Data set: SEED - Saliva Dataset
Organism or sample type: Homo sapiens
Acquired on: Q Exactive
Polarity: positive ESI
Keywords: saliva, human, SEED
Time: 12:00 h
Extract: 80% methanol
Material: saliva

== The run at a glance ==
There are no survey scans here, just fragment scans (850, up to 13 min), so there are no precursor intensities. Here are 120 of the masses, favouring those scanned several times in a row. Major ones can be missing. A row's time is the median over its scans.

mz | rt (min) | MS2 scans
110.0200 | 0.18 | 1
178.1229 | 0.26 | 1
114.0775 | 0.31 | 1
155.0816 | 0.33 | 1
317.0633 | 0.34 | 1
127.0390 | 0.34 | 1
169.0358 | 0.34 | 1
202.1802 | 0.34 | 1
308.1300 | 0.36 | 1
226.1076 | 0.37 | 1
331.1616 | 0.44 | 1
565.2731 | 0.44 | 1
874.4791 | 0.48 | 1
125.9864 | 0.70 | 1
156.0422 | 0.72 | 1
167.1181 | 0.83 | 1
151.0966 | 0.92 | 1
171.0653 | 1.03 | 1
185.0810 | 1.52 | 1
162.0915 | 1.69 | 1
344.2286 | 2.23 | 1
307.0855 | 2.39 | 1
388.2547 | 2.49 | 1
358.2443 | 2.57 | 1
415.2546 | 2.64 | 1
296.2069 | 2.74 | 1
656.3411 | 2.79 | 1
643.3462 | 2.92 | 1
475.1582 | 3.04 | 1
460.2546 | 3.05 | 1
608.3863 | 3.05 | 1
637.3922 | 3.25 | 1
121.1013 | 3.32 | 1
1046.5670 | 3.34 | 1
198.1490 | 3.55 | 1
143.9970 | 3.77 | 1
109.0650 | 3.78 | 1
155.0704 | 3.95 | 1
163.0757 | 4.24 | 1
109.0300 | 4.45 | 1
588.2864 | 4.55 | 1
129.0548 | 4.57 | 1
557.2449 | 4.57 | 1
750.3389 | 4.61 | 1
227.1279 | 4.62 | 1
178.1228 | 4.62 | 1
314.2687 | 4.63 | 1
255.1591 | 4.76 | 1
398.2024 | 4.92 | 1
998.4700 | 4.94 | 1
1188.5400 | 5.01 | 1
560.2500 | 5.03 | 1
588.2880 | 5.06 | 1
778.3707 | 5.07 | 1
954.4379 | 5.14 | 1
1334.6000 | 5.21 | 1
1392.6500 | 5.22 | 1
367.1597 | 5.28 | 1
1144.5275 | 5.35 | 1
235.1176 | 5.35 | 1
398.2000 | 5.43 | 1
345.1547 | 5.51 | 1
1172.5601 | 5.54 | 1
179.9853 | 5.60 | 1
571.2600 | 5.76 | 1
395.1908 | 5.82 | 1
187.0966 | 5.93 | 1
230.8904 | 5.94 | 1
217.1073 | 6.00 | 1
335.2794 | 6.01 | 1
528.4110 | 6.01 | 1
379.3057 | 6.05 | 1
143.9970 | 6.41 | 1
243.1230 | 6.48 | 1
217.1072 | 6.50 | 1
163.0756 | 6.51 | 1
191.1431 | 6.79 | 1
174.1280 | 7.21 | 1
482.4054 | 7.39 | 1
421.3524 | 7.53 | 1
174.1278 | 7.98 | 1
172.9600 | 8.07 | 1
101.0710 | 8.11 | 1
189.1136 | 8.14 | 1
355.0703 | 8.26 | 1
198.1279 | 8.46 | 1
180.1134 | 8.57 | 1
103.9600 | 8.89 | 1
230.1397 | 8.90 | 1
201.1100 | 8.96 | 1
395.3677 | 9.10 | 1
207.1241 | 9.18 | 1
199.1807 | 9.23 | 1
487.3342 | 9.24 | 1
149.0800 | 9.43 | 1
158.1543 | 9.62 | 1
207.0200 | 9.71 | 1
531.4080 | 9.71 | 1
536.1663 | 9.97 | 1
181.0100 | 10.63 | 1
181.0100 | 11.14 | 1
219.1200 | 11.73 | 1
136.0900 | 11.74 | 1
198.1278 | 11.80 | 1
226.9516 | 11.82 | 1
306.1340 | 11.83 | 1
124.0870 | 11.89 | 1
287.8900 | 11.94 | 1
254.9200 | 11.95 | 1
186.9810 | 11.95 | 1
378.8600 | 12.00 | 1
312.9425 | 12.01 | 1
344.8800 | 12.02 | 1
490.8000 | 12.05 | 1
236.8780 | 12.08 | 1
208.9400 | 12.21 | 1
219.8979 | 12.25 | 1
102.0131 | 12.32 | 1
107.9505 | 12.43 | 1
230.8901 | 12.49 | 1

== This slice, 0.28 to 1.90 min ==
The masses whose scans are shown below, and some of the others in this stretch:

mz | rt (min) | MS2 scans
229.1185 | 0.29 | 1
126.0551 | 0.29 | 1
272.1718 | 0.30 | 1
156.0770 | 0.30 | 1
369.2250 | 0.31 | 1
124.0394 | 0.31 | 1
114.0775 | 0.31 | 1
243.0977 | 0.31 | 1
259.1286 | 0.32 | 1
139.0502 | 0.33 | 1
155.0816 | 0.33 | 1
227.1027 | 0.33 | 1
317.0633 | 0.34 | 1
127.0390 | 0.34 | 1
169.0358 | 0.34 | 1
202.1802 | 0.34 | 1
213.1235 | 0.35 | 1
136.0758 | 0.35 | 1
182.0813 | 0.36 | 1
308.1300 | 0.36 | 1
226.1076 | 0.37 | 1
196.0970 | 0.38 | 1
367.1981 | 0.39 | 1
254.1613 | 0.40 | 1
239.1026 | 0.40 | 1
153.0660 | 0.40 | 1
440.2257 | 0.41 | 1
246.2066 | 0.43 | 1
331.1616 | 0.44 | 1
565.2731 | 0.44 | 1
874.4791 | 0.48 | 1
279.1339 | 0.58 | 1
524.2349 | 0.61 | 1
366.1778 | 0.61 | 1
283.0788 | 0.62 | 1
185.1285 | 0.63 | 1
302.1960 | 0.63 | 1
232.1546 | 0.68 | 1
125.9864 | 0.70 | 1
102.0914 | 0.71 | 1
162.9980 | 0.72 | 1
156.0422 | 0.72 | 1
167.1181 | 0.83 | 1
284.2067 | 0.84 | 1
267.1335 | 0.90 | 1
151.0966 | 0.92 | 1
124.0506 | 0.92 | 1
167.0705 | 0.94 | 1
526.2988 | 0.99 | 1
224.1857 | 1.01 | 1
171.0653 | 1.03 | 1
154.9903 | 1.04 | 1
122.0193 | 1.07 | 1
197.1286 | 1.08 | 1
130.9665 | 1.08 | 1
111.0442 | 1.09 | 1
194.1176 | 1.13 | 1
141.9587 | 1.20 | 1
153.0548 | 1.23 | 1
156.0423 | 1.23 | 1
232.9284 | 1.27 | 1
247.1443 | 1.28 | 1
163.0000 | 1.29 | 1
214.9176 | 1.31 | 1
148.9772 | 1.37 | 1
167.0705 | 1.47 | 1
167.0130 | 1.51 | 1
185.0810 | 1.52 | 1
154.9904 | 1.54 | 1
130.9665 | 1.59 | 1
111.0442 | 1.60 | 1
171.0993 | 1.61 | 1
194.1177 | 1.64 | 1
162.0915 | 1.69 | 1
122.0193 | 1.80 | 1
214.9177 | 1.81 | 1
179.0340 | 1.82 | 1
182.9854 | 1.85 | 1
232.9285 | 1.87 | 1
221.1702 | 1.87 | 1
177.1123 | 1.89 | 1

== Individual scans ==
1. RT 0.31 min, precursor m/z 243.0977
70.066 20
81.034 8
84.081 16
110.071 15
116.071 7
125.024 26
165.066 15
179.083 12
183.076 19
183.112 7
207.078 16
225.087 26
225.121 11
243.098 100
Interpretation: Tentative composition C10H15N2O5+.
Peaks:
- m/z 70.066 C4H8N+
- m/z 81.034 C5H5O+
- m/z 84.081 C5H10N+
- m/z 116.071 C5H10NO2+
- m/z 125.024 C6H5O3+
- m/z 165.066 C8H9N2O2+ (C2H6O3 lost)
- m/z 179.083 C9H11N2O2+ (CH2O2 + H2O lost)
- m/z 183.076 C8H11N2O3+ (C2H4O2 lost)
- m/z 207.078 C10H11N2O3+ (2 H2O lost)
- m/z 225.087 C10H13N2O4+ (H2O lost)
- m/z 243.098 C10H15N2O5+ (precursor)

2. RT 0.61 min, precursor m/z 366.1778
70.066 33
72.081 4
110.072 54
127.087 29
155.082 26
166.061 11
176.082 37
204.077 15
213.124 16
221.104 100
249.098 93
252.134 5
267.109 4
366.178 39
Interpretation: Ion formula C16H24N5O5+; adduct and structure open. Likely class: Polypeptides.
Structure candidates, most likely first:
- CC(C)C(NC(=O)C(Cc1cnc[nH]1)NC(=O)C(N)CCC(=O)O)C(=O)O as [M+H-H2O]+: 14%
- CC(C)C(NC(=O)C(Cc1cnc[nH]1)NC(=O)C1CCC(=O)N1)C(=O)O as [M+H]+ (in silico): 12%
- other: 74%
Peaks:
- m/z 70.066 C4H8N+
- m/z 72.081 C4H10N+
- m/z 110.072 C5H8N3+
- m/z 127.087 C6H11N2O+
- m/z 155.082 C7H11N2O2+
- m/z 166.061 C7H8N3O2+
- m/z 176.082 C9H10N3O+
- m/z 204.077 C10H10N3O2+
- m/z 213.124 C10H17N2O3+
- m/z 221.104 C10H13N4O2+
- m/z 249.098 C11H13N4O3+
- m/z 252.134 C12H18N3O3+
- m/z 267.109 C11H15N4O4+ (C5H9NO lost)
- m/z 366.178 C16H24N5O5+ (precursor)

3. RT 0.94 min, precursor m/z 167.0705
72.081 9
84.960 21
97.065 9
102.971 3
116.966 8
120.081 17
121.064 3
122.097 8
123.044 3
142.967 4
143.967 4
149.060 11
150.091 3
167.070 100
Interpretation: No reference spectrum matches. Formula: undetermined. Neutral losses: H2O to 149.060, CH2O2 to 121.064. By mass alone: 97.065 C6H9O+.

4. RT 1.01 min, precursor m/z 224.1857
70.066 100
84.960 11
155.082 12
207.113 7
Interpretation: Tentative composition C10H26NO4+.
Structure candidates for C10H22O4 [M+NH4]+, most likely first:
- Triethylene glycol monobutyl ether, CCCCOCCOCCOCCO: 17%
- other: 83%
Peaks:
- m/z 70.066 C4H8N+

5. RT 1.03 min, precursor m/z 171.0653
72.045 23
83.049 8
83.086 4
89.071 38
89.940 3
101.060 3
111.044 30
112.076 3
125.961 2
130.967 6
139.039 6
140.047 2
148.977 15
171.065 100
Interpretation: Likely formula C8H10O4 ([M+H]+, ion C8H11O4+).

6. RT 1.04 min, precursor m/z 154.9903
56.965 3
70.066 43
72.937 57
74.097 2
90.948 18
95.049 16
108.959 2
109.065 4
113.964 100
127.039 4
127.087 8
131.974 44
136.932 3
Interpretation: Reads as iron adduct ion (FeC4H7N2O+).

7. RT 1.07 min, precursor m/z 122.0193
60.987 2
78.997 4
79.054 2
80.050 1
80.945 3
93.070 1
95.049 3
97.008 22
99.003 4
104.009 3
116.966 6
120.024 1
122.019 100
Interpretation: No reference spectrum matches. Formula: undetermined. Neutral losses: H2O to 104.009.

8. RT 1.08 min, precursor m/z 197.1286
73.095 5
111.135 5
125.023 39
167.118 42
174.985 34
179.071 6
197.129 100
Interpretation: Ion formula C10H17N2O2+; adduct and structure open. This scan alone may not settle the call.

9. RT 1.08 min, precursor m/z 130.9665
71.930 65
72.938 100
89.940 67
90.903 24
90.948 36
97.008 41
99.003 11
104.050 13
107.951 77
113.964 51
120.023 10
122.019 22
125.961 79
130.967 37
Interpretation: Reads as iron adduct ion (FeC2H5NO2+).

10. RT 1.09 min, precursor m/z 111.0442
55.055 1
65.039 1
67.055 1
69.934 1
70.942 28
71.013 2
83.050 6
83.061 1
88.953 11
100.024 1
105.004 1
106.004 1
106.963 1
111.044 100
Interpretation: Likely formula C6H6O2 ([M+H]+, ion C6H7O2+).

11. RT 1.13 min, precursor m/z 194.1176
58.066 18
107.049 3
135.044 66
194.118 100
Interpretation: [M]+ of C11H16NO2; best candidate, uncertain: (4-carboxyphenyl)methyl-trimethylazanium, C[N+](C)(C)Cc1ccc(C(=O)O)cc1.
Structure candidates for C11H16NO2 [M]+, most likely first:
- (4-carboxyphenyl)methyl-trimethylazanium, C[N+](C)(C)Cc1ccc(C(=O)O)cc1: 58%
- (3-carboxyphenyl)methyl-trimethylazanium, C[N+](C)(C)Cc1cccc(C(=O)O)c1: 6%
- other: 36%
Peaks:
- m/z 58.066 C3H8N+
- m/z 107.049 C7H7O+ (C4H9NO lost)
- m/z 135.044 C8H7O2+ (C3H9N lost)
- m/z 194.118 C11H16NO2+ (precursor)

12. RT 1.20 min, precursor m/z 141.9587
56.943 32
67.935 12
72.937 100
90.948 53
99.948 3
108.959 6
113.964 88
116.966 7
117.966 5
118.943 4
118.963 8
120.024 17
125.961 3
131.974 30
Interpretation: Reads as inorganic or metal-containing ion.

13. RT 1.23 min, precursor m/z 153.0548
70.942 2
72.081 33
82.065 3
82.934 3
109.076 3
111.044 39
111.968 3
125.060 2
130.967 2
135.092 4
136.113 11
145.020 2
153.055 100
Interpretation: [M+H]+ of C8H8O3; best candidate, uncertain: 3',4'-Dihydroxyacetophenone, CC(=O)c1ccc(O)c(O)c1.

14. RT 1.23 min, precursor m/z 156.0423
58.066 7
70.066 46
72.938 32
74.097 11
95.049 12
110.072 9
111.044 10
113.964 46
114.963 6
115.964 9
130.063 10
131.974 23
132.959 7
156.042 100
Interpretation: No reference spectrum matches. Formula: undetermined. Neutral losses: H3PO4 to 58.066. By mass alone: 111.044 C6H7O2+, 95.049 C6H7O+, 58.066 C3H8N+.

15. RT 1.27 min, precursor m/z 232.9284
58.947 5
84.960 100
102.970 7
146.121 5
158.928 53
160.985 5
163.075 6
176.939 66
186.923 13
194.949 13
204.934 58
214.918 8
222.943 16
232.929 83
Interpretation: Reads as inorganic or metal-containing ion.

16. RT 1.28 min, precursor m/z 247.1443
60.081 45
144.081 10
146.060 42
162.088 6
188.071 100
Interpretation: C14H19N2O2, seen as [M]+; assigned to Hypaphorine, C[N+](C)(C)C(Cc1c[nH]c2ccccc12)C(=O)O. Likely class: Carboxylic acids and derivatives.
Structure candidates for C14H19N2O2 [M]+, most likely first:
- Hypaphorine, C[N+](C)(C)C(Cc1c[nH]c2ccccc12)C(=O)O: 90%
- other: 10%
Peaks:
- m/z 60.081 C3H10N+ protonated trimethylamine
- m/z 144.081 C10H10N+
- m/z 146.060 C9H8NO+
- m/z 188.071 C11H10NO2+ from *C(Cc1c[nH]c2ccccc12)C(=O)O

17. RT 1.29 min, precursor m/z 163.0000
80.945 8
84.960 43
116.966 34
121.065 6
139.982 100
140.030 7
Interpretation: Reads as inorganic or metal-containing ion.

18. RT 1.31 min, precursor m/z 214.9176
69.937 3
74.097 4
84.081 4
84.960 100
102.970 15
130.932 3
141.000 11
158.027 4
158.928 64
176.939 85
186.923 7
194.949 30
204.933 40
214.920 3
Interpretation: Reads as inorganic or metal-containing ion.

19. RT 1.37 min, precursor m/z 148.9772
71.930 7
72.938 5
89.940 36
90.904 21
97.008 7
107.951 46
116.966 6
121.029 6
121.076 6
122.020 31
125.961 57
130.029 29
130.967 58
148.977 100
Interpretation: Reads as inorganic or metal-containing ion.

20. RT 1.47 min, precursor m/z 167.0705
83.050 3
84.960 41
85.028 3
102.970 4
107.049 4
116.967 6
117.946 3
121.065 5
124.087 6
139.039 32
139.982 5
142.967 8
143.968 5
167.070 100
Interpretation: Tentative composition C9H11O3+.

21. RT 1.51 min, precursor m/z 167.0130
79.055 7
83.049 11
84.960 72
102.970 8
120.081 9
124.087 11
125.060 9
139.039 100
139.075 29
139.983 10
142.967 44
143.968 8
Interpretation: Reads as inorganic or metal-containing ion. This scan alone may not settle the call.

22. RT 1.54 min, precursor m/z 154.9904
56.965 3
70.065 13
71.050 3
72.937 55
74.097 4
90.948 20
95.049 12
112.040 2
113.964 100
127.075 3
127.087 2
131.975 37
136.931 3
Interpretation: Reads as inorganic or metal-containing ion.

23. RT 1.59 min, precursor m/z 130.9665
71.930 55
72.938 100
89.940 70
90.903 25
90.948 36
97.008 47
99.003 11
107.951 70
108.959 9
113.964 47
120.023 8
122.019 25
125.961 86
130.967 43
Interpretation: Reads as iron adduct ion (FeC2H5NO2+).

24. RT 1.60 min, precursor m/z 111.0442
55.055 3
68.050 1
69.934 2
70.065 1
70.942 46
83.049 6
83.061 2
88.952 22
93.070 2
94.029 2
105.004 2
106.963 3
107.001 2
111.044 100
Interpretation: Likely formula C6H6O2 ([M+H]+, ion C6H7O2+).

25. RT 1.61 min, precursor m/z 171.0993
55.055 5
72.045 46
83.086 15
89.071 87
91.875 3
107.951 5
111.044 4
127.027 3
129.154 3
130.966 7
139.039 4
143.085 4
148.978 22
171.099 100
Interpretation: Tentative composition C7H16NaO3+. This ion alone may not settle the call.

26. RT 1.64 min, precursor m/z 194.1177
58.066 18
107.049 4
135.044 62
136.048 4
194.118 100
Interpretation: [M]+ of C11H16NO2; best candidate, uncertain: (4-carboxyphenyl)methyl-trimethylazanium, C[N+](C)(C)Cc1ccc(C(=O)O)cc1.
Structure candidates for C11H16NO2 [M]+, most likely first:
- (4-carboxyphenyl)methyl-trimethylazanium, C[N+](C)(C)Cc1ccc(C(=O)O)cc1: 58%
- (3-carboxyphenyl)methyl-trimethylazanium, C[N+](C)(C)Cc1cccc(C(=O)O)c1: 6%
- other: 36%
Peaks:
- m/z 58.066 C3H8N+
- m/z 107.049 C7H7O+ (C4H9NO lost)
- m/z 135.044 C8H7O2+ (C3H9N lost)
- m/z 194.118 C11H16NO2+ (precursor)

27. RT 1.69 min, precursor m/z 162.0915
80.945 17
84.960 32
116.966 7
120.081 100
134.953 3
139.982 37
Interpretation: Tentative composition C10H12NO+.
Peaks:
- m/z 120.081 C8H10N+ (C2H2O lost)

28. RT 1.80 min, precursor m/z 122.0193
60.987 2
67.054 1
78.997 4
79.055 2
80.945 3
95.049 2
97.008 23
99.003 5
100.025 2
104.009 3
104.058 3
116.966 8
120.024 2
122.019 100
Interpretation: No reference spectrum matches. Formula: undetermined. Neutral losses: H2O to 104.009.

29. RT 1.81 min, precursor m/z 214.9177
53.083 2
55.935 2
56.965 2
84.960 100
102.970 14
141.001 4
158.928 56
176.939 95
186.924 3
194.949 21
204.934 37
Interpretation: Reads as inorganic or metal-containing ion.

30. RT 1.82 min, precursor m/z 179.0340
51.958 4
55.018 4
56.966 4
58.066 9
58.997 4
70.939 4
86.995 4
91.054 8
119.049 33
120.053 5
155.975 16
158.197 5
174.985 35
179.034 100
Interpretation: Tentative composition C9H7O4+.

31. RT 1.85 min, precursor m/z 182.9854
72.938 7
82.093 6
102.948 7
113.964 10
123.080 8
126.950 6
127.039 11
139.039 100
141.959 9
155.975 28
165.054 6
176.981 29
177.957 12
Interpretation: Reads as inorganic or metal-containing ion. This scan alone may not settle the call.

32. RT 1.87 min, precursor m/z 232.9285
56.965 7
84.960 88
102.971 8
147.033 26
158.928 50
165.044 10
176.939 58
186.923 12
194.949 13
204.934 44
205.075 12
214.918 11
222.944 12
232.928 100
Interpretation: Reads as inorganic or metal-containing ion.

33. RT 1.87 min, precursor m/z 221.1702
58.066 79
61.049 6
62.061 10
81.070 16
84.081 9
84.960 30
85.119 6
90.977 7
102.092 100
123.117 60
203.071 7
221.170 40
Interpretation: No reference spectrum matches. Formula: undetermined. By mass alone: 102.092 C5H12NO+, 62.061 C2H8NO+, 58.066 C3H8N+.

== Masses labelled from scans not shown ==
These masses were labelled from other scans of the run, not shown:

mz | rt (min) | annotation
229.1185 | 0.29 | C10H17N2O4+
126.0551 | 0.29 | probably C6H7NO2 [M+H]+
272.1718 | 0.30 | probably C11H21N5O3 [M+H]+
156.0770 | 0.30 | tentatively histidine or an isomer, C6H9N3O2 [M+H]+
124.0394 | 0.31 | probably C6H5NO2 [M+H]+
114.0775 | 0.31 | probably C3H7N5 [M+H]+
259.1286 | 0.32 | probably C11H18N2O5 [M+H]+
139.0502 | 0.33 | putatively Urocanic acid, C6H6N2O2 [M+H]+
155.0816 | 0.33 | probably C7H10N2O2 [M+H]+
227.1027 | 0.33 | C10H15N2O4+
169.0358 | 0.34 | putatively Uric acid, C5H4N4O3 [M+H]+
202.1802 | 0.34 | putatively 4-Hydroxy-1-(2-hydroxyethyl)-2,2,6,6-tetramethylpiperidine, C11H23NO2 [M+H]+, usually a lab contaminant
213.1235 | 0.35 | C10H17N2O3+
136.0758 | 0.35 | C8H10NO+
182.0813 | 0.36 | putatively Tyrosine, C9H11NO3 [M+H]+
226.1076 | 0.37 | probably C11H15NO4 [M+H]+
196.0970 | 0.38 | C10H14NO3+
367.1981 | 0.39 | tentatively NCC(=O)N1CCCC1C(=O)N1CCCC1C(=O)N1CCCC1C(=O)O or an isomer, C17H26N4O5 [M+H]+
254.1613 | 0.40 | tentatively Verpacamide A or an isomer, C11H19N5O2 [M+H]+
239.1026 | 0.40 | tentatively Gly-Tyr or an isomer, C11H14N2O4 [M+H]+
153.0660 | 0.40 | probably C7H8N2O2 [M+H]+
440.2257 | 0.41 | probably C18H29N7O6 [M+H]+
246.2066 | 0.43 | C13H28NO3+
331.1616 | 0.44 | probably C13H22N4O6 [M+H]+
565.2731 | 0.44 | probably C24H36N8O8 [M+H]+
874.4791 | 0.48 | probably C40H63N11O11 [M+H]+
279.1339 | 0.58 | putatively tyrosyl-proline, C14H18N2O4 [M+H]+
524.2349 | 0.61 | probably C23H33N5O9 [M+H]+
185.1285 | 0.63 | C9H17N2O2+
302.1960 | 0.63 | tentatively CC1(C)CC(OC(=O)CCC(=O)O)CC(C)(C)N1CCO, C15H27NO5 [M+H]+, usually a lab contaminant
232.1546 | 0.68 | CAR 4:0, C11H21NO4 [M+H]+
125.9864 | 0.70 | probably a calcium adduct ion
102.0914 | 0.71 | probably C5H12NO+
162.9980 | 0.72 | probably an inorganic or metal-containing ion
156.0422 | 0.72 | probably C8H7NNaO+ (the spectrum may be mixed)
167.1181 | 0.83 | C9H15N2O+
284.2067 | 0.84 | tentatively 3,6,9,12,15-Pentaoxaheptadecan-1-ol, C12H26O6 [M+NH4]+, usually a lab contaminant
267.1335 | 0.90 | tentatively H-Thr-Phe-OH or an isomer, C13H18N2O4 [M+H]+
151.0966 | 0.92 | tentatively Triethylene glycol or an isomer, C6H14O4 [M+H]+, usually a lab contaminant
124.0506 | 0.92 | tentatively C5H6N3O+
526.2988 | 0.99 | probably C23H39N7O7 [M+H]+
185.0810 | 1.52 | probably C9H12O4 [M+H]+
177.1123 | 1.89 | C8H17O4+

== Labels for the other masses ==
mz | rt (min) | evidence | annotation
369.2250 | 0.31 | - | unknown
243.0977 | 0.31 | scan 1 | tentatively C10H15N2O5+
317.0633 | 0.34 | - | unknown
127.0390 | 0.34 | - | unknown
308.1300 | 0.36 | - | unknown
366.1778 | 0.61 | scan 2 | C16H24N5O5+
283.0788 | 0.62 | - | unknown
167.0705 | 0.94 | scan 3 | unknown
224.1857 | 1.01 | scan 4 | tentatively C10H26NO4+
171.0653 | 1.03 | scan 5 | probably C8H10O4 [M+H]+
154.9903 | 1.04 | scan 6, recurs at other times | probably an iron adduct ion (perhaps background, or a peak's tail)
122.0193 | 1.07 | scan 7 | unknown
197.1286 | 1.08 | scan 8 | probably C10H17N2O2+
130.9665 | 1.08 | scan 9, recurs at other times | probably an iron adduct ion (perhaps background, or a peak's tail)
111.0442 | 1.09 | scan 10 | probably C6H6O2 [M+H]+
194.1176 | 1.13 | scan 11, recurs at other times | tentatively (4-carboxyphenyl)methyl-trimethylazanium, C11H16NO2 [M]+, usually a lab contaminant (perhaps background, or a peak's tail)
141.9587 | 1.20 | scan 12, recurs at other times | probably an inorganic or metal-containing ion (perhaps background, or a peak's tail)
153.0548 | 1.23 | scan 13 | tentatively 3',4'-Dihydroxyacetophenone, C8H8O3 [M+H]+
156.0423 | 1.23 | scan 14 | unknown
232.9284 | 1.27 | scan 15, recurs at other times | probably an inorganic or metal-containing ion (perhaps background, or a peak's tail)
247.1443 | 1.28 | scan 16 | Hypaphorine, C14H19N2O2 [M]+
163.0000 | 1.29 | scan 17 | probably an inorganic or metal-containing ion
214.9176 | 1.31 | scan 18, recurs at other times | probably an inorganic or metal-containing ion (perhaps background, or a peak's tail)
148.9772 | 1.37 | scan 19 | probably an inorganic or metal-containing ion
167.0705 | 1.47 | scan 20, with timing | probably [M+H-H2O]+ of the molecule that gives 185.0810 (C9H12O4)
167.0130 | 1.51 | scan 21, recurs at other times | probably an inorganic or metal-containing ion (perhaps background, or a peak's tail)
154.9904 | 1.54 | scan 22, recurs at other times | probably an inorganic or metal-containing ion (perhaps background, or a peak's tail)
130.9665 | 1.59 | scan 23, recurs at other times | probably an iron adduct ion (perhaps background, or a peak's tail)
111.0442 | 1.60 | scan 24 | probably C6H6O2 [M+H]+
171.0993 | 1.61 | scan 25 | tentatively C7H16NaO3+
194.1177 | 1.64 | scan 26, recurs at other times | tentatively (4-carboxyphenyl)methyl-trimethylazanium, C11H16NO2 [M]+, usually a lab contaminant (perhaps background, or a peak's tail)
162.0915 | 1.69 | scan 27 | tentatively C10H12NO+
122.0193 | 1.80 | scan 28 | unknown
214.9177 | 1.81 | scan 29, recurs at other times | probably an inorganic or metal-containing ion (perhaps background, or a peak's tail)
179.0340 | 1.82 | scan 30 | tentatively C9H7O4+
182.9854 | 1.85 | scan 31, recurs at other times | probably an inorganic or metal-containing ion (perhaps background, or a peak's tail)
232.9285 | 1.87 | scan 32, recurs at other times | probably an inorganic or metal-containing ion (perhaps background, or a peak's tail)
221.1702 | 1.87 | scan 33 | unknown

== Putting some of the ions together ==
- At 1.52 min, 2 masses probably come from one molecule, C9H12O4: 185.0810 [M+H]+ and 167.0705 [M+H-H2O]+.